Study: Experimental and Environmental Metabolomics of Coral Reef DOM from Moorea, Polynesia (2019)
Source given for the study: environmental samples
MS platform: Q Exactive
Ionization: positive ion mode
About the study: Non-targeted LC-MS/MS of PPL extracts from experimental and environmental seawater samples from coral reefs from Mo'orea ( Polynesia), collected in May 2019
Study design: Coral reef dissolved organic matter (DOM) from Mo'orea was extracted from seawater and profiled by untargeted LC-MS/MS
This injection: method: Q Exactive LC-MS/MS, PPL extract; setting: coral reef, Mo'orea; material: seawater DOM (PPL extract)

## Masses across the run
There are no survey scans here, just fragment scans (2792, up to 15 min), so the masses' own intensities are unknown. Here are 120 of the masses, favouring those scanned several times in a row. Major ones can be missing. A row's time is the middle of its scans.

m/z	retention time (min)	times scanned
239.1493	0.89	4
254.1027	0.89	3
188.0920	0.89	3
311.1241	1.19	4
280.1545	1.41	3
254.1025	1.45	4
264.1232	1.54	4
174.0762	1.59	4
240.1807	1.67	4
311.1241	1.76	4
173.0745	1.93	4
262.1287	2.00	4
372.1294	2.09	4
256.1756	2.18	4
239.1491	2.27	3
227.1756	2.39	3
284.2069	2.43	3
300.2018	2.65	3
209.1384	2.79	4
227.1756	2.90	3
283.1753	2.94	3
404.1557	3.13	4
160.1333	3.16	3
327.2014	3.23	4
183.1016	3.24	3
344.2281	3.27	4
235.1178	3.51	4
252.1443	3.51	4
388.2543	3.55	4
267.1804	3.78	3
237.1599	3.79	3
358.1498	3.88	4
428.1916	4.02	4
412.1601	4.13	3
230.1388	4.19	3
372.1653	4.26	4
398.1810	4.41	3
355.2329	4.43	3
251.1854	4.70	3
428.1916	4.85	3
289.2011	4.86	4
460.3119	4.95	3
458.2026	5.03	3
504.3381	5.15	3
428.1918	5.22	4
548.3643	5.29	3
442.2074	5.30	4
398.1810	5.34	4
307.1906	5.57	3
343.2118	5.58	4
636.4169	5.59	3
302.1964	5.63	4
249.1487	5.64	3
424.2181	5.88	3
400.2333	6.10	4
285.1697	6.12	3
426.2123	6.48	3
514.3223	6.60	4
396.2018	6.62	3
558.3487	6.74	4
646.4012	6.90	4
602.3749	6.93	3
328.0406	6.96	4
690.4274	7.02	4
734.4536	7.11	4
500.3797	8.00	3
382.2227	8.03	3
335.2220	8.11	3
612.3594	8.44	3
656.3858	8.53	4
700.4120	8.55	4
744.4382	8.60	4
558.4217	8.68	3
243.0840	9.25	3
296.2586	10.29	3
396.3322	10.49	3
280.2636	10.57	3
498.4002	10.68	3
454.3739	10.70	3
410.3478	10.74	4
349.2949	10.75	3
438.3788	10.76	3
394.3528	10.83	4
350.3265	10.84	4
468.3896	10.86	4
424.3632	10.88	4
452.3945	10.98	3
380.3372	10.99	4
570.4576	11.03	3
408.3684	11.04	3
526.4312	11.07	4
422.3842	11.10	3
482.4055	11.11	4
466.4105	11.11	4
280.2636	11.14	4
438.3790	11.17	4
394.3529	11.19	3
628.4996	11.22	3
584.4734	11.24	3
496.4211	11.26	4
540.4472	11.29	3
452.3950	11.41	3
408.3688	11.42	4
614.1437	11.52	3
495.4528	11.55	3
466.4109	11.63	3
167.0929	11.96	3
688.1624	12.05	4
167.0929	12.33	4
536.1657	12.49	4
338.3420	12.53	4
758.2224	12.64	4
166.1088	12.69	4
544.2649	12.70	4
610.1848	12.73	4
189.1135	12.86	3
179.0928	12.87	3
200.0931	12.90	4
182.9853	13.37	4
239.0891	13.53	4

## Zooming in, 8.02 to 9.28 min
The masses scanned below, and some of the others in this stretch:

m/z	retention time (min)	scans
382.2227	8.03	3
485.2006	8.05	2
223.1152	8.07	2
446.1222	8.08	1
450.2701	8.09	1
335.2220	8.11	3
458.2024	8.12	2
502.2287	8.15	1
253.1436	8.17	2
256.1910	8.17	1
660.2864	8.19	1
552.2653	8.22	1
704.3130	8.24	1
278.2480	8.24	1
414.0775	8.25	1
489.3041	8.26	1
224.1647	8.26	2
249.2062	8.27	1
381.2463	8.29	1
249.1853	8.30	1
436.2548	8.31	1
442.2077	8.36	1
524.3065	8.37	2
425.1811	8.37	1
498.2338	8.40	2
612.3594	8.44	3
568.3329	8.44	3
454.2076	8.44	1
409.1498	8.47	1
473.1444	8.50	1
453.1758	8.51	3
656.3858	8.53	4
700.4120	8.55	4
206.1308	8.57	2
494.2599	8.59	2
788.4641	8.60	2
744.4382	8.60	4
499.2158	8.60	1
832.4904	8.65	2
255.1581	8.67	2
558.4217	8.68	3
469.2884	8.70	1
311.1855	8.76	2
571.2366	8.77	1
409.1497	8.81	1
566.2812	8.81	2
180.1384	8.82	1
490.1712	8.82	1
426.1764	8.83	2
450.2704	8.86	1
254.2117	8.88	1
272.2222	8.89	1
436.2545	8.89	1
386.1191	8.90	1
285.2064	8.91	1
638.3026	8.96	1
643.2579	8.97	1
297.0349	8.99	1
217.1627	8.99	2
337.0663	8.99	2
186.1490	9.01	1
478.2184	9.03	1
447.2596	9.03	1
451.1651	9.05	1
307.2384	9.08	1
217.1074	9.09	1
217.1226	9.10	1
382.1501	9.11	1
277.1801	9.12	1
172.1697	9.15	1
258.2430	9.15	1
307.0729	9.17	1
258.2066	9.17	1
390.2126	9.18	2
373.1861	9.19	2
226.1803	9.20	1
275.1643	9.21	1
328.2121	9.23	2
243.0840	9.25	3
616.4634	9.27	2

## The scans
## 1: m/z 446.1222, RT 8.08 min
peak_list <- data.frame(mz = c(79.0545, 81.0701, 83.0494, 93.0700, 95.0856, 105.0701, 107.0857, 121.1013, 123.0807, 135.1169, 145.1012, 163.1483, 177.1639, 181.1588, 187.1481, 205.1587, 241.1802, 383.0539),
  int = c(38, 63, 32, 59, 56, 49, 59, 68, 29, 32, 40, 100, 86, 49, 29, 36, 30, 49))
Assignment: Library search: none. Ranked ion formulas (unconfirmed): C18H25NO10P+, score 0.09. Fragments with one fitting formula: 163.1483 C12H19+, 145.1012 C11H13+, 135.1169 C10H15+, 123.0807 C8H11O+, 121.1013 C9H13+, 107.0857 C8H11+, 105.0701 C8H9+, 95.0856 C7H11+, 93.0700 C7H9+, 83.0494 C5H7O+, 81.0701 C6H9+, 79.0545 C6H7+.

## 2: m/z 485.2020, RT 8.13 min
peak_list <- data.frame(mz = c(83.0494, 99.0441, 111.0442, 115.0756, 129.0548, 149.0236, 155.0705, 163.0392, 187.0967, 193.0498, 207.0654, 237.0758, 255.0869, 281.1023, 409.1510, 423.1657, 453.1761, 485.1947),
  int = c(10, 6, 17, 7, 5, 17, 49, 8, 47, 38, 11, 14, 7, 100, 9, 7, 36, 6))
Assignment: Ion C23H33O11+, likely [M+H]+ of C23H32O11; structure open. (p = 0.90).
Fragment ions: 453.1761 = C22H29O10+ | 423.1657 = C21H27O9+ | 409.1510 = C20H25O9+ | 281.1023 = C14H17O6+ | 255.0869 = C12H15O6+ | 237.0758 = C12H13O5+ | 207.0654 = C11H11O4+ | 193.0498 = C10H9O4+ | 187.0967 = C9H15O4+ | 163.0392 = C9H7O3+ | 155.0705 = C8H11O3+ | 149.0236 = C8H5O3+ | 129.0548 = C6H9O3+ | 115.0756 = C6H11O2+ | 111.0442 = C6H7O2+ | 99.0441 = C5H7O2+ | 83.0494 = C5H7O+

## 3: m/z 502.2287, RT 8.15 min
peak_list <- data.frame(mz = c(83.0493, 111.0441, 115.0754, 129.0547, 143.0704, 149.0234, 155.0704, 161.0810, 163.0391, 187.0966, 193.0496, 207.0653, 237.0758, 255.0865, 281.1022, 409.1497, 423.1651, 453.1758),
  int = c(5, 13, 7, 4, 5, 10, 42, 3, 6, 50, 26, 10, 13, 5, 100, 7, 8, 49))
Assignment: Ion C23H36NO11+, likely [M+NH4]+ of C23H32O11; structure open. (p = 0.91).
Fragment ions: 453.1758 = C22H29O10+ | 423.1651 = C21H27O9+ | 409.1497 = C20H25O9+ | 281.1022 = C14H17O6+ | 255.0865 = C12H15O6+ | 237.0758 = C12H13O5+ | 207.0653 = C11H11O4+ | 193.0496 = C10H9O4+ | 187.0966 = C9H15O4+ | 163.0391 = C9H7O3+ | 155.0704 = C8H11O3+ | 149.0234 = C8H5O3+ | 143.0704 = C7H11O3+ | 129.0547 = C6H9O3+ | 115.0754 = C6H11O2+ | 111.0441 = C6H7O2+ | 83.0493 = C5H7O+

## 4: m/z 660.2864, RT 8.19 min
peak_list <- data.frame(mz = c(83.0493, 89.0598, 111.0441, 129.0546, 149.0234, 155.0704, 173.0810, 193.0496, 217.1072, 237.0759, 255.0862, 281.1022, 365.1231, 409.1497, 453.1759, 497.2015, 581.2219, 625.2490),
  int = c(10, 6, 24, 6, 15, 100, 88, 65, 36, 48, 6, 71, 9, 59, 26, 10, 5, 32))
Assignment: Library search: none. Ranked ion formulas (unconfirmed): C30H46NO15+, score 0.83. The first would be C30H42O15 as [M+NH4]+. Under C30H46NO15+: fragment formulas: 625.2490 C30H41O14+, 581.2219 C28H37O13+, 497.2015 C24H33O11+, 453.1759 C22H29O10+, 409.1497 C20H25O9+, 365.1231 C18H21O8+, 281.1022 C14H17O6+, 255.0862 C12H15O6+, 237.0759 C12H13O5+, 217.1072 C10H17O5+, 193.0496 C10H9O4+, 173.0810 C8H13O4+, 155.0704 C8H11O3+, 149.0234 C8H5O3+, 129.0546 C6H9O3+, 111.0441 C6H7O2+, 89.0598 C4H9O2+, 83.0493 C5H7O+. Neutral losses: H2O + NH3 to 625.2490.

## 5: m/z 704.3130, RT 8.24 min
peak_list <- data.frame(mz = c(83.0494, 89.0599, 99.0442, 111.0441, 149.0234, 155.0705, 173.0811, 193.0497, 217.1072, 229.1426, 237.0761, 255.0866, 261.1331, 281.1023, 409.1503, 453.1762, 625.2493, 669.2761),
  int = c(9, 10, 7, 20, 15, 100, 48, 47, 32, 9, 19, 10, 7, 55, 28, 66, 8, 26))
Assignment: Ion C32H50NO16+, likely [M+NH4]+ of C32H46O16; structure open. (p = 0.94).
Fragment ions: 669.2761 = C32H45O15+ | 625.2493 = C30H41O14+ | 453.1762 = C22H29O10+ | 409.1503 = C20H25O9+ | 281.1023 = C14H17O6+ | 261.1331 = C12H21O6+ | 255.0866 = C12H15O6+ | 237.0761 = C12H13O5+ | 217.1072 = C10H17O5+ | 193.0497 = C10H9O4+ | 173.0811 = C8H13O4+ | 155.0705 = C8H11O3+ | 149.0234 = C8H5O3+ | 111.0441 = C6H7O2+ | 99.0442 = C5H7O2+ | 89.0599 = C4H9O2+ | 83.0494 = C5H7O+

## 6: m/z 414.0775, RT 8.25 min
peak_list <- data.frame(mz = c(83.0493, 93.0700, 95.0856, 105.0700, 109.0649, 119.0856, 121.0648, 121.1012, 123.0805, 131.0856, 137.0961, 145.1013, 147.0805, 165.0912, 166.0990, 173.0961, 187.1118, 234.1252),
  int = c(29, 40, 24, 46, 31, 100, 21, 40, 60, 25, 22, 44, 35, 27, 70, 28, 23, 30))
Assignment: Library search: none. Ranked ion formulas (unconfirmed): C11H22NNaO12P+, score 0.15; C15H16N3O11+, score 0.11; C18H21ClNO6S+, score 0.09. Fragments with one fitting formula: 145.1013 C11H13+, 137.0961 C9H13O+, 131.0856 C10H11+, 123.0805 C8H11O+, 121.1012 C9H13+, 121.0648 C8H9O+, 119.0856 C9H11+, 109.0649 C7H9O+, 105.0700 C8H9+, 95.0856 C7H11+, 93.0700 C7H9+, 83.0493 C5H7O+.

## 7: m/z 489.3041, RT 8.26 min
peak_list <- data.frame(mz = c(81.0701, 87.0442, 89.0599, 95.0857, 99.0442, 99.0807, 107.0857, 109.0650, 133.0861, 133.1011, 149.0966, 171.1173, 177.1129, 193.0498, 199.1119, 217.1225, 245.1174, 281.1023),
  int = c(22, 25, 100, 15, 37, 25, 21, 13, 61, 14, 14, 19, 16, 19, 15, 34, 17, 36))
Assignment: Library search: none. Ranked ion formulas (unconfirmed): C23H46NaO9+, score 0.14. Fragments with one fitting formula: 171.1173 C13H15+, 149.0966 C10H13O+, 133.1011 C10H13+, 133.0861 C6H13O3+, 109.0650 C7H9O+, 107.0857 C8H11+, 99.0807 C6H11O+, 99.0442 C5H7O2+, 95.0857 C7H11+, 89.0599 C4H9O2+, 87.0442 C4H7O2+, 81.0701 C6H9+.

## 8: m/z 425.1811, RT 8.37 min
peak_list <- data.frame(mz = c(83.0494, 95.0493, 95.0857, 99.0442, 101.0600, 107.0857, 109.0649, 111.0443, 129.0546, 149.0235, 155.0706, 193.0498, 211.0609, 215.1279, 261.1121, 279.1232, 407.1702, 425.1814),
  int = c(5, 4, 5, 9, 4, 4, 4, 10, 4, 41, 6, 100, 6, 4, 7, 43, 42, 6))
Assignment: Ion formula probably C21H29O9+. Another ion of the same compound would help confirm this. (p = 0.89).
Fragment ions: 425.1814 = C21H29O9+ precursor | 407.1702 = C21H27O8+ | 279.1232 = C15H19O5+ | 261.1121 = C15H17O4+ | 215.1279 = C11H19O4+ | 211.0609 = C10H11O5+ | 193.0498 = C10H9O4+ | 155.0706 = C8H11O3+ | 149.0235 = C8H5O3+ | 129.0546 = C6H9O3+ | 111.0443 = C6H7O2+ | 109.0649 = C7H9O+ | 107.0857 = C8H11+ | 101.0600 = C5H9O2+ | 99.0442 = C5H7O2+ | 95.0857 = C7H11+ | 95.0493 = C6H7O+ | 83.0494 = C5H7O+

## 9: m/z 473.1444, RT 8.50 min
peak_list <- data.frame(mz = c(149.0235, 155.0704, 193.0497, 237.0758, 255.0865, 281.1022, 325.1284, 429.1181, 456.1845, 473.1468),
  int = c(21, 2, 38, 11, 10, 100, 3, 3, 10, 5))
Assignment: Ion C24H25O10+, likely [M+H]+ of C24H24O10; structure open. (p = 0.75).
Ranked candidates for C24H24O10 [M+H]+: O=C1OCCOCCOC(=O)c2ccc(cc2)C(=O)OCCOCCOC(=O)c2ccc1cc2, p=0.18 | O=C1OCCOCCOC(=O)c2ccccc2C(=O)OCCOCCOC(=O)c2ccccc21, p=0.18 | O=C1OCCOCCOC(=O)c2cccc(c2)C(=O)OCCOCCOC(=O)c2cccc1c2, p=0.05 | other, p=0.59
Fragment ions: 473.1468 = C24H25O10+ precursor | 281.1022 = C14H17O6+ | 255.0865 = C12H15O6+ | 237.0758 = C12H13O5+ | 193.0497 = C10H9O4+ | 149.0235 = C8H5O3+

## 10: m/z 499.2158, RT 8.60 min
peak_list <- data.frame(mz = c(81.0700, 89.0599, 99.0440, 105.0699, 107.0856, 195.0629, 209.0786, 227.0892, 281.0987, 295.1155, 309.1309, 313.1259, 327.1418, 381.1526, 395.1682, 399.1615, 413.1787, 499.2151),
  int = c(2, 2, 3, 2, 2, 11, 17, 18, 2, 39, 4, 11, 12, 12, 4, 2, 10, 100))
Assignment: Ion C22H36NaO11+, likely [M+Na]+ of C22H36O11; structure open. (p = 0.98).
Fragment ions: 499.2151 = C22H36NaO11+ precursor | 413.1787 = C18H30NaO9+ | 399.1615 = C17H28NaO9+ | 395.1682 = C18H28NaO8+ | 381.1526 = C17H26NaO8+ | 327.1418 = C14H24NaO7+ | 313.1259 = C13H22NaO7+ | 309.1309 = C14H22NaO6+ | 295.1155 = C13H20NaO6+ | 227.0892 = C9H16NaO5+ | 209.0786 = C9H14NaO4+ | 195.0629 = C8H12NaO4+ | 107.0856 = C8H11+ | 105.0699 = C8H9+ | 99.0440 = C5H7O2+ | 89.0599 = C4H9O2+ | 81.0700 = C6H9+

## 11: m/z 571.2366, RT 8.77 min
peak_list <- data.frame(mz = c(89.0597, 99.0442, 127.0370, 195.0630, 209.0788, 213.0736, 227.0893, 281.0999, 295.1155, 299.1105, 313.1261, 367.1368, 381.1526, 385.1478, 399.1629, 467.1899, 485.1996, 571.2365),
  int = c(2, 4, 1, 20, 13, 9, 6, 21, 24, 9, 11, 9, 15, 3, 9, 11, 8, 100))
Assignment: Ion C25H40NaO13+, likely [M+Na]+ of C25H40O13; structure open. (p = 0.99). Class: Carboxylic acids and derivatives.
Ranked candidates for C25H40O13 [M+Na]+: COC(=O)CC(C)OC(=O)CC(C)OC(=O)CC(C)OC(=O)CC(C)OC(=O)CC(C)OC(=O)CC(C)O (in silico), p=0.08 | CCC(O)C(=O)OC(CC)C(=O)OC(CC)C(=O)OC(CC)C(=O)OC(CC)C(=O)OC(CC)C(=O)OC, p=0.05 | other, p=0.87
Fragment ions: 571.2365 = C25H40NaO13+ precursor | 485.1996 = C21H34NaO11+ | 399.1629 = C17H28NaO9+ | 385.1478 = C16H26NaO9+ | 381.1526 = C17H26NaO8+ | 367.1368 = C16H24NaO8+ | 313.1261 = C13H22NaO7+ | 299.1105 = C12H20NaO7+ | 295.1155 = C13H20NaO6+ | 281.0999 = C12H18NaO6+ | 227.0893 = C9H16NaO5+ | 213.0736 = C8H14NaO5+ | 209.0788 = C9H14NaO4+ | 195.0630 = C8H12NaO4+ | 127.0370 = C4H8NaO3+ | 99.0442 = C5H7O2+ | 89.0597 = C4H9O2+

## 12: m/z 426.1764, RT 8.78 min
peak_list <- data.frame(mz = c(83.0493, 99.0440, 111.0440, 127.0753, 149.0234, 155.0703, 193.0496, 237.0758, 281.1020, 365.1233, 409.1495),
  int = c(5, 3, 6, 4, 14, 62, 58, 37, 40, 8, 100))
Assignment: Ion C20H28NO9+, likely [M+NH4]+ of C20H24O9; structure open. (p = 0.94).
Ranked candidates for C20H24O9 [M+NH4]+: O=C1CCCCC(=O)OCCOC(=O)c2cccc(c2)C(=O)OCCOCCO1, p=0.10 | O=C1CCCCC(=O)OCCOC(=O)c2ccccc2C(=O)OCCOCCO1, p=0.05 | other, p=0.85
Fragment ions: 409.1495 = C20H25O9+ | 365.1233 = C18H21O8+ | 281.1020 = C14H17O6+ | 237.0758 = C12H13O5+ | 193.0496 = C10H9O4+ | 155.0703 = C8H11O3+ | 149.0234 = C8H5O3+ | 127.0753 = C7H11O2+ | 111.0440 = C6H7O2+ | 83.0493 = C5H7O+

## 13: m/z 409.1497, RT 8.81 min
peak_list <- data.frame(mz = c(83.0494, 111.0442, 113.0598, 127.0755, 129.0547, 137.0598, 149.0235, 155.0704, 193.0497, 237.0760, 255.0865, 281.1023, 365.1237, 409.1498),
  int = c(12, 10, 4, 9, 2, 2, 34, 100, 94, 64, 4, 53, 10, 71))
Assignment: Elutes with scan 12, and the two masses fit one molecule, C20H24O9, as [M+NH4]+ there and [M+H]+ here. So this ion is probably C20H25O9+.
Fragment ions: 409.1498 = C20H25O9+ precursor | 365.1237 = C18H21O8+ | 281.1023 = C14H17O6+ | 237.0760 = C12H13O5+ | 193.0497 = C10H9O4+ | 155.0704 = C8H11O3+ | 149.0235 = C8H5O3+ | 127.0755 = C7H11O2+ | 113.0598 = C6H9O2+ | 111.0442 = C6H7O2+ | 83.0494 = C5H7O+

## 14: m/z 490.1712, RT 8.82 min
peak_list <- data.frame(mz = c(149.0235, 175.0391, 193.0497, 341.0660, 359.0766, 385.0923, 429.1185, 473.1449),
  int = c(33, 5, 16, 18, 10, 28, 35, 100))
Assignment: Ion C24H28NO10+, likely [M+NH4]+ of C24H24O10; structure open. (p = 0.98). Class: Carboxylic acids and derivatives.
Ranked candidates for C24H24O10 [M+NH4]+: O=C1OCCOCCOC(=O)c2ccc(cc2)C(=O)OCCOCCOC(=O)c2ccc1cc2, p=0.22 | O=C1OCCOCCOC(=O)c2cccc(c2)C(=O)OCCOCCOC(=O)c2cccc1c2, p=0.13 | O=C1OCCOCCOC(=O)c2ccccc2C(=O)OCCOCCOC(=O)c2ccccc21, p=0.05 | other, p=0.60
Fragment ions: 473.1449 = C24H25O10+ | 429.1185 = C22H21O9+ | 385.0923 = C20H17O8+ | 359.0766 = C18H15O8+ | 341.0660 = C18H13O7+ | 193.0497 = C10H9O4+ | 175.0391 = C10H7O3+ | 149.0235 = C8H5O3+

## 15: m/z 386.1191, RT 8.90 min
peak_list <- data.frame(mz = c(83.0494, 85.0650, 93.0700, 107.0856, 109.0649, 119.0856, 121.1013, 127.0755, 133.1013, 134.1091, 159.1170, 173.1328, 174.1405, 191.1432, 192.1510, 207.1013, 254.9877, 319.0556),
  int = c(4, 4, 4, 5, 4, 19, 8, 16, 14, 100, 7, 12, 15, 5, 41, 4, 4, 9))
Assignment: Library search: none. Ranked ion formulas (unconfirmed): C15H20N3O9+, score 0.23. Fragments with one fitting formula: 173.1328 C13H17+, 159.1170 C12H15+, 133.1013 C10H13+, 127.0755 C7H11O2+, 121.1013 C9H13+, 119.0856 C9H11+.

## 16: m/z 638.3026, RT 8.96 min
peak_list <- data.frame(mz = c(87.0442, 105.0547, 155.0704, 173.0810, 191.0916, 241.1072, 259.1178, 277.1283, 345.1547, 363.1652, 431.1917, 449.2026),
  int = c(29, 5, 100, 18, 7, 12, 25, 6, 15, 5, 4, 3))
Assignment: [M+NH4]+ of C28H44O15, probably CC(O)CC(=O)OC(C)CC(=O)OC(C)CC(=O)OC(C)CC(=O)OC(C)CC(=O)OC(C)CC(=O)OC(C)CC(=O)O. (p = 0.75).
Ranked candidates for C28H44O15 [M+NH4]+: CC(O)CC(=O)OC(C)CC(=O)OC(C)CC(=O)OC(C)CC(=O)OC(C)CC(=O)OC(C)CC(=O)OC(C)CC(=O)O, p=0.75 | other, p=0.25
Fragment ions: 363.1652 = C16H27O9+ | 345.1547 = C16H25O8+ | 277.1283 = C12H21O7+ | 259.1178 = C12H19O6+ | 241.1072 = C12H17O5+ | 191.0916 = C8H15O5+ | 173.0810 = C8H13O4+ | 155.0704 = C8H11O3+ | 105.0547 = C4H9O3+ | 87.0442 = C4H7O2+

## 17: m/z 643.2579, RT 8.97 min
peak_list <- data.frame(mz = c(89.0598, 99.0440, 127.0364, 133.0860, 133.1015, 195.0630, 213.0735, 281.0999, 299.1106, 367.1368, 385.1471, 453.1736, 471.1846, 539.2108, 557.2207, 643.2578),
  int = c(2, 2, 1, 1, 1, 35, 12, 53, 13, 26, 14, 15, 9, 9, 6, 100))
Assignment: Comes out with scan 16, and together they fit one molecule, C28H44O15, as [M+NH4]+ there and [M+Na]+ here. [M+Na]+ of C28H44O15, probably CC(O)CC(=O)OC(C)CC(=O)OC(C)CC(=O)OC(C)CC(=O)OC(C)CC(=O)OC(C)CC(=O)OC(C)CC(=O)O. (p = 0.79).
Ranked candidates for C28H44O15 [M+Na]+: CC(O)CC(=O)OC(C)CC(=O)OC(C)CC(=O)OC(C)CC(=O)OC(C)CC(=O)OC(C)CC(=O)OC(C)CC(=O)O, p=0.79 | other, p=0.21
Fragment ions: 643.2578 = C28H44NaO15+ precursor | 557.2207 = C24H38NaO13+ | 471.1846 = C20H32NaO11+ | 453.1736 = C20H30NaO10+ | 385.1471 = C16H26NaO9+ | 367.1368 = C16H24NaO8+ | 299.1106 = C12H20NaO7+ | 281.0999 = C12H18NaO6+ | 213.0735 = C8H14NaO5+ | 195.0630 = C8H12NaO4+

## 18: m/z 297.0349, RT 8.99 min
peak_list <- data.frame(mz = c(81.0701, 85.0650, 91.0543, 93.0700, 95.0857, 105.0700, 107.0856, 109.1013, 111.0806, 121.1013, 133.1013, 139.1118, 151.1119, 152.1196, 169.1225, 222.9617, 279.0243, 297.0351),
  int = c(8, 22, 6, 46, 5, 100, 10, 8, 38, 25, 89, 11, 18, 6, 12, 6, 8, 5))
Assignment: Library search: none. Ranked ion formulas (unconfirmed): C14H14ClO3S+, score 0.39. Fragments with one fitting formula: 93.0700 C7H9+, 91.0543 C7H7+, 85.0650 C5H9O+, 81.0701 C6H9+.

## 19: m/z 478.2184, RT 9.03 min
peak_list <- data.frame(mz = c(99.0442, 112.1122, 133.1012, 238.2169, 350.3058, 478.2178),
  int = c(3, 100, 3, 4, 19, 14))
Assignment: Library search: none. Ranked ion formulas (unconfirmed): C23H32N3O8+, score 0.39. Fragments with one fitting formula: 112.1122 C7H14N+.

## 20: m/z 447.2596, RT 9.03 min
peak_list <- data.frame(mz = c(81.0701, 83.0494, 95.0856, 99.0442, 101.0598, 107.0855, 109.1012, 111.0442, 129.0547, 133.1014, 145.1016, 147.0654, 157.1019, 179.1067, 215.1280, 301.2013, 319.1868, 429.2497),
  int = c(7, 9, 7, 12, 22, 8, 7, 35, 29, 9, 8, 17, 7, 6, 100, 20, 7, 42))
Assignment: Ion C22H39O9+, likely [M+H]+ of C22H38O9; structure open. (p = 0.91).
Fragment ions: 429.2497 = C22H37O8+ | 301.2013 = C16H29O5+ | 215.1280 = C11H19O4+ | 179.1067 = C11H15O2+ | 157.1019 = C12H13+ | 147.0654 = C6H11O4+ | 145.1016 = C11H13+ | 133.1014 = C10H13+ | 129.0547 = C6H9O3+ | 111.0442 = C6H7O2+ | 109.1012 = C8H13+ | 107.0855 = C8H11+ | 101.0598 = C5H9O2+ | 99.0442 = C5H7O2+ | 95.0856 = C7H11+ | 83.0494 = C5H7O+ | 81.0701 = C6H9+

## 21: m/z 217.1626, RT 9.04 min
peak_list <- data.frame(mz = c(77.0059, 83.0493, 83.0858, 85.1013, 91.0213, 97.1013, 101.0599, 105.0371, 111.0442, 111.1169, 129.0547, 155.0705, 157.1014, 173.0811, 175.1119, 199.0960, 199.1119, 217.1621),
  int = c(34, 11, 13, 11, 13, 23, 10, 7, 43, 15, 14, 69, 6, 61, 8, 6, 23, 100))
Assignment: Ion formula probably C12H25OS+. A better scan would help confirm this.

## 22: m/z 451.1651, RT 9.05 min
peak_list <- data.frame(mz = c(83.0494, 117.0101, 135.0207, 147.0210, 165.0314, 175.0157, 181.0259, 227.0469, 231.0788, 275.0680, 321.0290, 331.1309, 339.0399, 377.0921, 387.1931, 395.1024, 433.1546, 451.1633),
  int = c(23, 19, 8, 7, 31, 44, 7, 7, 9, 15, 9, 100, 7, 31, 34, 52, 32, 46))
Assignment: Ion formula probably C19H33O8P2+. (p = 0.61).
Fragment ions: 451.1633 = C19H33O8P2+ precursor | 433.1546 = C19H31O7P2+ | 395.1024 = C15H25O8P2+ | 377.0921 = C15H23O7P2+ | 339.0399 = C11H17O8P2+ | 321.0290 = C11H15O7P2+ | 231.0788 = C10H16O4P+ | 227.0469 = C10H12O4P+ | 181.0259 = C5H10O5P+ | 175.0157 = C6H8O4P+ | 165.0314 = C5H10O4P+ | 147.0210 = C5H8O3P+ | 135.0207 = C4H8O3P+ | 83.0494 = C5H7O+

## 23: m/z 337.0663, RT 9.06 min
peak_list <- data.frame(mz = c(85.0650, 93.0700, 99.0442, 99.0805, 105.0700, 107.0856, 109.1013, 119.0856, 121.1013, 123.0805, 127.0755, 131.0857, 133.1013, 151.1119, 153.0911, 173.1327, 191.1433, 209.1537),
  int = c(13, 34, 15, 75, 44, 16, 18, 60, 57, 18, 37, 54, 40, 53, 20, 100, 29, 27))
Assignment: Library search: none. Formula: undetermined. Fragments with one fitting formula: 133.1013 C10H13+, 131.0857 C10H11+, 127.0755 C7H11O2+, 123.0805 C8H11O+, 121.1013 C9H13+, 119.0856 C9H11+, 109.1013 C8H13+, 107.0856 C8H11+, 105.0700 C8H9+, 99.0805 C6H11O+, 99.0442 C5H7O2+, 93.0700 C7H9+, 85.0650 C5H9O+.

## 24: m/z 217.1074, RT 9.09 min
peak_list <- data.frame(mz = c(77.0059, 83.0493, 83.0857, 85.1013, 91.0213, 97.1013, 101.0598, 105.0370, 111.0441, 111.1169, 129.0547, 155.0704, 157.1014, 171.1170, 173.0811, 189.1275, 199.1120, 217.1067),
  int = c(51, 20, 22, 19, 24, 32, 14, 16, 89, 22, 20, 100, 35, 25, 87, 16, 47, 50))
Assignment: Ion formula probably C10H17O5+. (p = 0.64).
Fragment ions: 217.1067 = C10H17O5+ precursor | 173.0811 = C8H13O4+ | 155.0704 = C8H11O3+ | 129.0547 = C6H9O3+ | 111.1169 = C8H15+ | 111.0441 = C6H7O2+ | 101.0598 = C5H9O2+ | 97.1013 = C7H13+ | 85.1013 = C6H13+ | 83.0857 = C6H11+ | 83.0493 = C5H7O+

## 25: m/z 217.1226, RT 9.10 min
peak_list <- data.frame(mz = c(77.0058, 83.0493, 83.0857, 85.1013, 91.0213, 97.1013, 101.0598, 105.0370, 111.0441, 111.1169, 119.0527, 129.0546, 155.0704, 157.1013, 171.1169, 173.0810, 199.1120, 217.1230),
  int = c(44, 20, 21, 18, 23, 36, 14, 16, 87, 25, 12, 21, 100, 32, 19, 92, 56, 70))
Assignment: The ion is C14H17O2+.

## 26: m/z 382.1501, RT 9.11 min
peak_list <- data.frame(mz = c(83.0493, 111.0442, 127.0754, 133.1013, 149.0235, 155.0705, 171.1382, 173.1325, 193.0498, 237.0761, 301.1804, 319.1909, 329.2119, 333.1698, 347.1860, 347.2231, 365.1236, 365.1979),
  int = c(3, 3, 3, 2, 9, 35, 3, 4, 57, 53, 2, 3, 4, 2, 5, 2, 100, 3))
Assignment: Ion C18H24NO8+, likely [M+NH4]+ of C18H20O8; structure open. (p = 0.92).
Ranked candidates for C18H20O8 [M+NH4]+: O=C1CCCCC(=O)OCCOC(=O)c2cccc(c2)C(=O)OCCO1, p=0.15 | O=C1CCCCC(=O)OCCOC(=O)c2ccccc2C(=O)OCCO1 (in silico), p=0.05 | O=C1CCCCC(=O)OCCOC(=O)c2ccc(cc2)C(=O)OCCO1 (in silico), p=0.03 | other, p=0.77
Fragment ions: 365.1236 = C18H21O8+ | 237.0761 = C12H13O5+ | 193.0498 = C10H9O4+ | 155.0705 = C8H11O3+ | 149.0235 = C8H5O3+

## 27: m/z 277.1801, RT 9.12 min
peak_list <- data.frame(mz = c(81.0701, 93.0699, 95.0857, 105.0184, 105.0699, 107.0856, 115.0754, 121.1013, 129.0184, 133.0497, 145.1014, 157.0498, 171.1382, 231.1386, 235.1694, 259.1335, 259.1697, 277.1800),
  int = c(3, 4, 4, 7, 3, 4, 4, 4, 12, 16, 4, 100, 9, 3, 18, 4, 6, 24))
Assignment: Ion formula probably C17H25O3+. Some main peaks are unassigned, so the spectrum may be mixed.

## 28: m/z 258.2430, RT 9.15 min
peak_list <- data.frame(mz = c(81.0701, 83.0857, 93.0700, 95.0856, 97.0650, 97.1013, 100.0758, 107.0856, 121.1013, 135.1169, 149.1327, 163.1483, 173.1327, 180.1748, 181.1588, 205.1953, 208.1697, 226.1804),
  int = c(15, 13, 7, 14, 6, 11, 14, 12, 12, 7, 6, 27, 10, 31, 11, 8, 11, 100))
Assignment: The ion is C15H32NO2+. (p = 0.92).
Fragment ions: 205.1953 = C15H25+ | 181.1588 = C12H21O+ | 180.1748 = C12H22N+ | 163.1483 = C12H19+ | 135.1169 = C10H15+ | 121.1013 = C9H13+ | 107.0856 = C8H11+ | 100.0758 = C5H10NO+ | 97.1013 = C7H13+ | 97.0650 = C6H9O+ | 95.0856 = C7H11+ | 93.0700 = C7H9+ | 83.0857 = C6H11+ | 81.0701 = C6H9+

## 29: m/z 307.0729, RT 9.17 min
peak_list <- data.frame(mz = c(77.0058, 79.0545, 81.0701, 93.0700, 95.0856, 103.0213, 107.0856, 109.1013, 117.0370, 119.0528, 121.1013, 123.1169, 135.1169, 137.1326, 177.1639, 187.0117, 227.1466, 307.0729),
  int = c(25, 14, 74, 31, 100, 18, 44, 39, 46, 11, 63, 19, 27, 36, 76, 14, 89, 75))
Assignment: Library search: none. Formula: undetermined. Fragments with one fitting formula: 121.1013 C9H13+, 109.1013 C8H13+, 107.0856 C8H11+, 95.0856 C7H11+, 93.0700 C7H9+, 81.0701 C6H9+, 79.0545 C6H7+.

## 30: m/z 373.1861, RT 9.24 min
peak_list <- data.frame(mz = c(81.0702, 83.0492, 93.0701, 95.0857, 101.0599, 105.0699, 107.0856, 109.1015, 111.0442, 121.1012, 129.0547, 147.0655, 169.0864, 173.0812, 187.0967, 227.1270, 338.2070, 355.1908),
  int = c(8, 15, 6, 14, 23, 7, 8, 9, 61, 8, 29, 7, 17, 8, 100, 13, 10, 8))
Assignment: The ion at 187.0967 would be the monomer if this is a proton-bound dimer. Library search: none. Ranked ion formulas (unconfirmed): C18H29O8+, score 0.66. Under C18H29O8+: fragment formulas: 187.0967 C9H15O4+, 173.0812 C8H13O4+, 169.0864 C9H13O3+, 147.0655 C6H11O4+, 129.0547 C6H9O3+, 121.1012 C9H13+, 111.0442 C6H7O2+, 109.1015 C8H13+, 107.0856 C8H11+, 105.0699 C8H9+, 101.0599 C5H9O2+, 95.0857 C7H11+, 93.0701 C7H9+, 83.0492 C5H7O+, 81.0702 C6H9+. Neutral losses: C6H10O4 to 227.1270.

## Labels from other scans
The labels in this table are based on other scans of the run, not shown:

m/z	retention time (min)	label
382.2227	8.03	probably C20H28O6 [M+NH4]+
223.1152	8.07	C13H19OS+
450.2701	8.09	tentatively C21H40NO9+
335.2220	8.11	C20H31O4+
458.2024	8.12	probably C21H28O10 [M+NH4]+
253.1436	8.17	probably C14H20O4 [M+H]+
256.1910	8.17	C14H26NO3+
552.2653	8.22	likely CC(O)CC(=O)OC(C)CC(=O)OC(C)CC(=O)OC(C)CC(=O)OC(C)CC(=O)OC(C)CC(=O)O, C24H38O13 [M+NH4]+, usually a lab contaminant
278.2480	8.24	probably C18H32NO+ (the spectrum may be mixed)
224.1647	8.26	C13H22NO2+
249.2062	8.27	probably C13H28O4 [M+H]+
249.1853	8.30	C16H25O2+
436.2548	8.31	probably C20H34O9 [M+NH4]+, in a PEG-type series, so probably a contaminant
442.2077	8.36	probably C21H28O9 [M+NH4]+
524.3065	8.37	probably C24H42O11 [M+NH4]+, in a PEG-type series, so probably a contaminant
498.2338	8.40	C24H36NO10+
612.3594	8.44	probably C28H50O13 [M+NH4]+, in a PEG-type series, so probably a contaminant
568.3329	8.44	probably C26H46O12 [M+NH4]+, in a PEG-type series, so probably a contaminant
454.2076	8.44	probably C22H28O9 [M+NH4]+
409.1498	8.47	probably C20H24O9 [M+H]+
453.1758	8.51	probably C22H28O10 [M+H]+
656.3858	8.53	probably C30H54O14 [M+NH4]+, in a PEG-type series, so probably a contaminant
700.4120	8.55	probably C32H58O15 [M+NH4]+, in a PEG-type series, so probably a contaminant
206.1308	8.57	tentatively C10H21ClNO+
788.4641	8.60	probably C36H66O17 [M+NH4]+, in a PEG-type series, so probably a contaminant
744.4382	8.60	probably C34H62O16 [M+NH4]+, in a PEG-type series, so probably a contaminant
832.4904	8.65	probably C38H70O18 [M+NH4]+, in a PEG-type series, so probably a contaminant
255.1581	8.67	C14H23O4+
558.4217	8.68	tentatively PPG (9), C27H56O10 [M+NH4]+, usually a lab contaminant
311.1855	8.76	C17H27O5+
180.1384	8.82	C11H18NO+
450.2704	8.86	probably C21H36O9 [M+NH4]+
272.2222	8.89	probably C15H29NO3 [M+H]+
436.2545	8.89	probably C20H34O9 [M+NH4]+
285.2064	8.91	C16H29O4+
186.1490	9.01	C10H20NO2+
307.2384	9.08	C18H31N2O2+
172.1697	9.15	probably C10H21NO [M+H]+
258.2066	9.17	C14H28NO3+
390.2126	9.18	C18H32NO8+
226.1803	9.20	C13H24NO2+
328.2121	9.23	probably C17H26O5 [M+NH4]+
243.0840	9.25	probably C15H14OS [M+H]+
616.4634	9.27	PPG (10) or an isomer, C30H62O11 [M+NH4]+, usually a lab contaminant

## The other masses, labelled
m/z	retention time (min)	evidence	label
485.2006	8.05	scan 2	probably C23H32O11 [M+H]+
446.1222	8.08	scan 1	not assigned
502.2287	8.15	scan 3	probably C23H32O11 [M+NH4]+
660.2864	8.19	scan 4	not assigned
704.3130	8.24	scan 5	probably C32H46O16 [M+NH4]+
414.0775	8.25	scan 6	not assigned
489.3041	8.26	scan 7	not assigned
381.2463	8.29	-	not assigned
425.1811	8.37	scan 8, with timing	probably [M+H]+ of the molecule that gives 442.2077 (C21H28O9)
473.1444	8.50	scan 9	probably C24H24O10 [M+H]+
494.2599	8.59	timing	probably [M+NH4]+ of the molecule that gives 499.2158 (C22H36O11)
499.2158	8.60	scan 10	probably C22H36O11 [M+Na]+
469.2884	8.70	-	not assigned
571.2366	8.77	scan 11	probably C25H40O13 [M+Na]+
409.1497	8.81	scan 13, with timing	probably [M+H]+ of the molecule that gives 426.1764 (C20H24O9)
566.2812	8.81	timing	probably [M+NH4]+ of the molecule that gives 571.2366 (C25H40O13)
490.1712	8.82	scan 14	probably C24H24O10 [M+NH4]+
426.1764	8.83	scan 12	probably C20H24O9 [M+NH4]+
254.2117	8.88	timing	probably [M+H-H2O]+ of the molecule that gives 272.2222 (C15H29NO3)
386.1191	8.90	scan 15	not assigned
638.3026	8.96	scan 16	likely CC(O)CC(=O)OC(C)CC(=O)OC(C)CC(=O)OC(C)CC(=O)OC(C)CC(=O)OC(C)CC(=O)OC(C)CC(=O)O, C28H44O15 [M+NH4]+, usually a lab contaminant
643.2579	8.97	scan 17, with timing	probably [M+Na]+ of the molecule that gives 638.3026 (C28H44O15), usually a lab contaminant
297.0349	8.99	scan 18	not assigned
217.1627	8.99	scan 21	tentatively C12H25OS+
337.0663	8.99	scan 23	not assigned
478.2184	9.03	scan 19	not assigned
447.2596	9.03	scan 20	probably C22H38O9 [M+H]+
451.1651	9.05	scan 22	tentatively C19H33O8P2+
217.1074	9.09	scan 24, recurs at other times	tentatively C10H17O5+ (perhaps background, or a peak's tail)
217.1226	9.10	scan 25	probably C14H17O2+
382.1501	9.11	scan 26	probably C18H20O8 [M+NH4]+
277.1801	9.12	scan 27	tentatively C17H25O3+ (the spectrum may be mixed)
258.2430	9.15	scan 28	C15H32NO2+
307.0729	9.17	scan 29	not assigned
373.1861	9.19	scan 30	not assigned
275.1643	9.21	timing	probably [M+H-2H2O]+ of the molecule that gives 328.2121 (C17H26O5)

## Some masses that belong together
- At 8.36 min, 2 masses probably come from one molecule, C21H28O9: 442.2077 [M+NH4]+ and 425.1811 [M+H]+.
- At 8.60 min, 2 masses probably come from one molecule, C22H36O11: 499.2158 [M+Na]+ and 494.2599 [M+NH4]+.
- At 8.77 min, 2 masses probably come from one molecule, C25H40O13: 571.2366 [M+Na]+ and 566.2812 [M+NH4]+.
- At 8.83 min, 2 masses probably come from one molecule, C20H24O9: 426.1764 [M+NH4]+ and 409.1497 [M+H]+.
- At 8.89 min, 2 masses probably come from one molecule, C15H29NO3: 272.2222 [M+H]+ and 254.2117 [M+H-H2O]+.
- At 8.96 min, 2 masses probably come from one molecule, likely CC(O)CC(=O)OC(C)CC(=O)OC(C)CC(=O)OC(C)CC(=O)OC(C)CC(=O)OC(C)CC(=O)OC(C)CC(=O)O (C28H44O15), usually a lab contaminant: 638.3026 [M+NH4]+ and 643.2579 [M+Na]+.
- At 9.23 min, 2 masses probably come from one molecule, C17H26O5: 328.2121 [M+NH4]+ and 275.1643 [M+H-2H2O]+.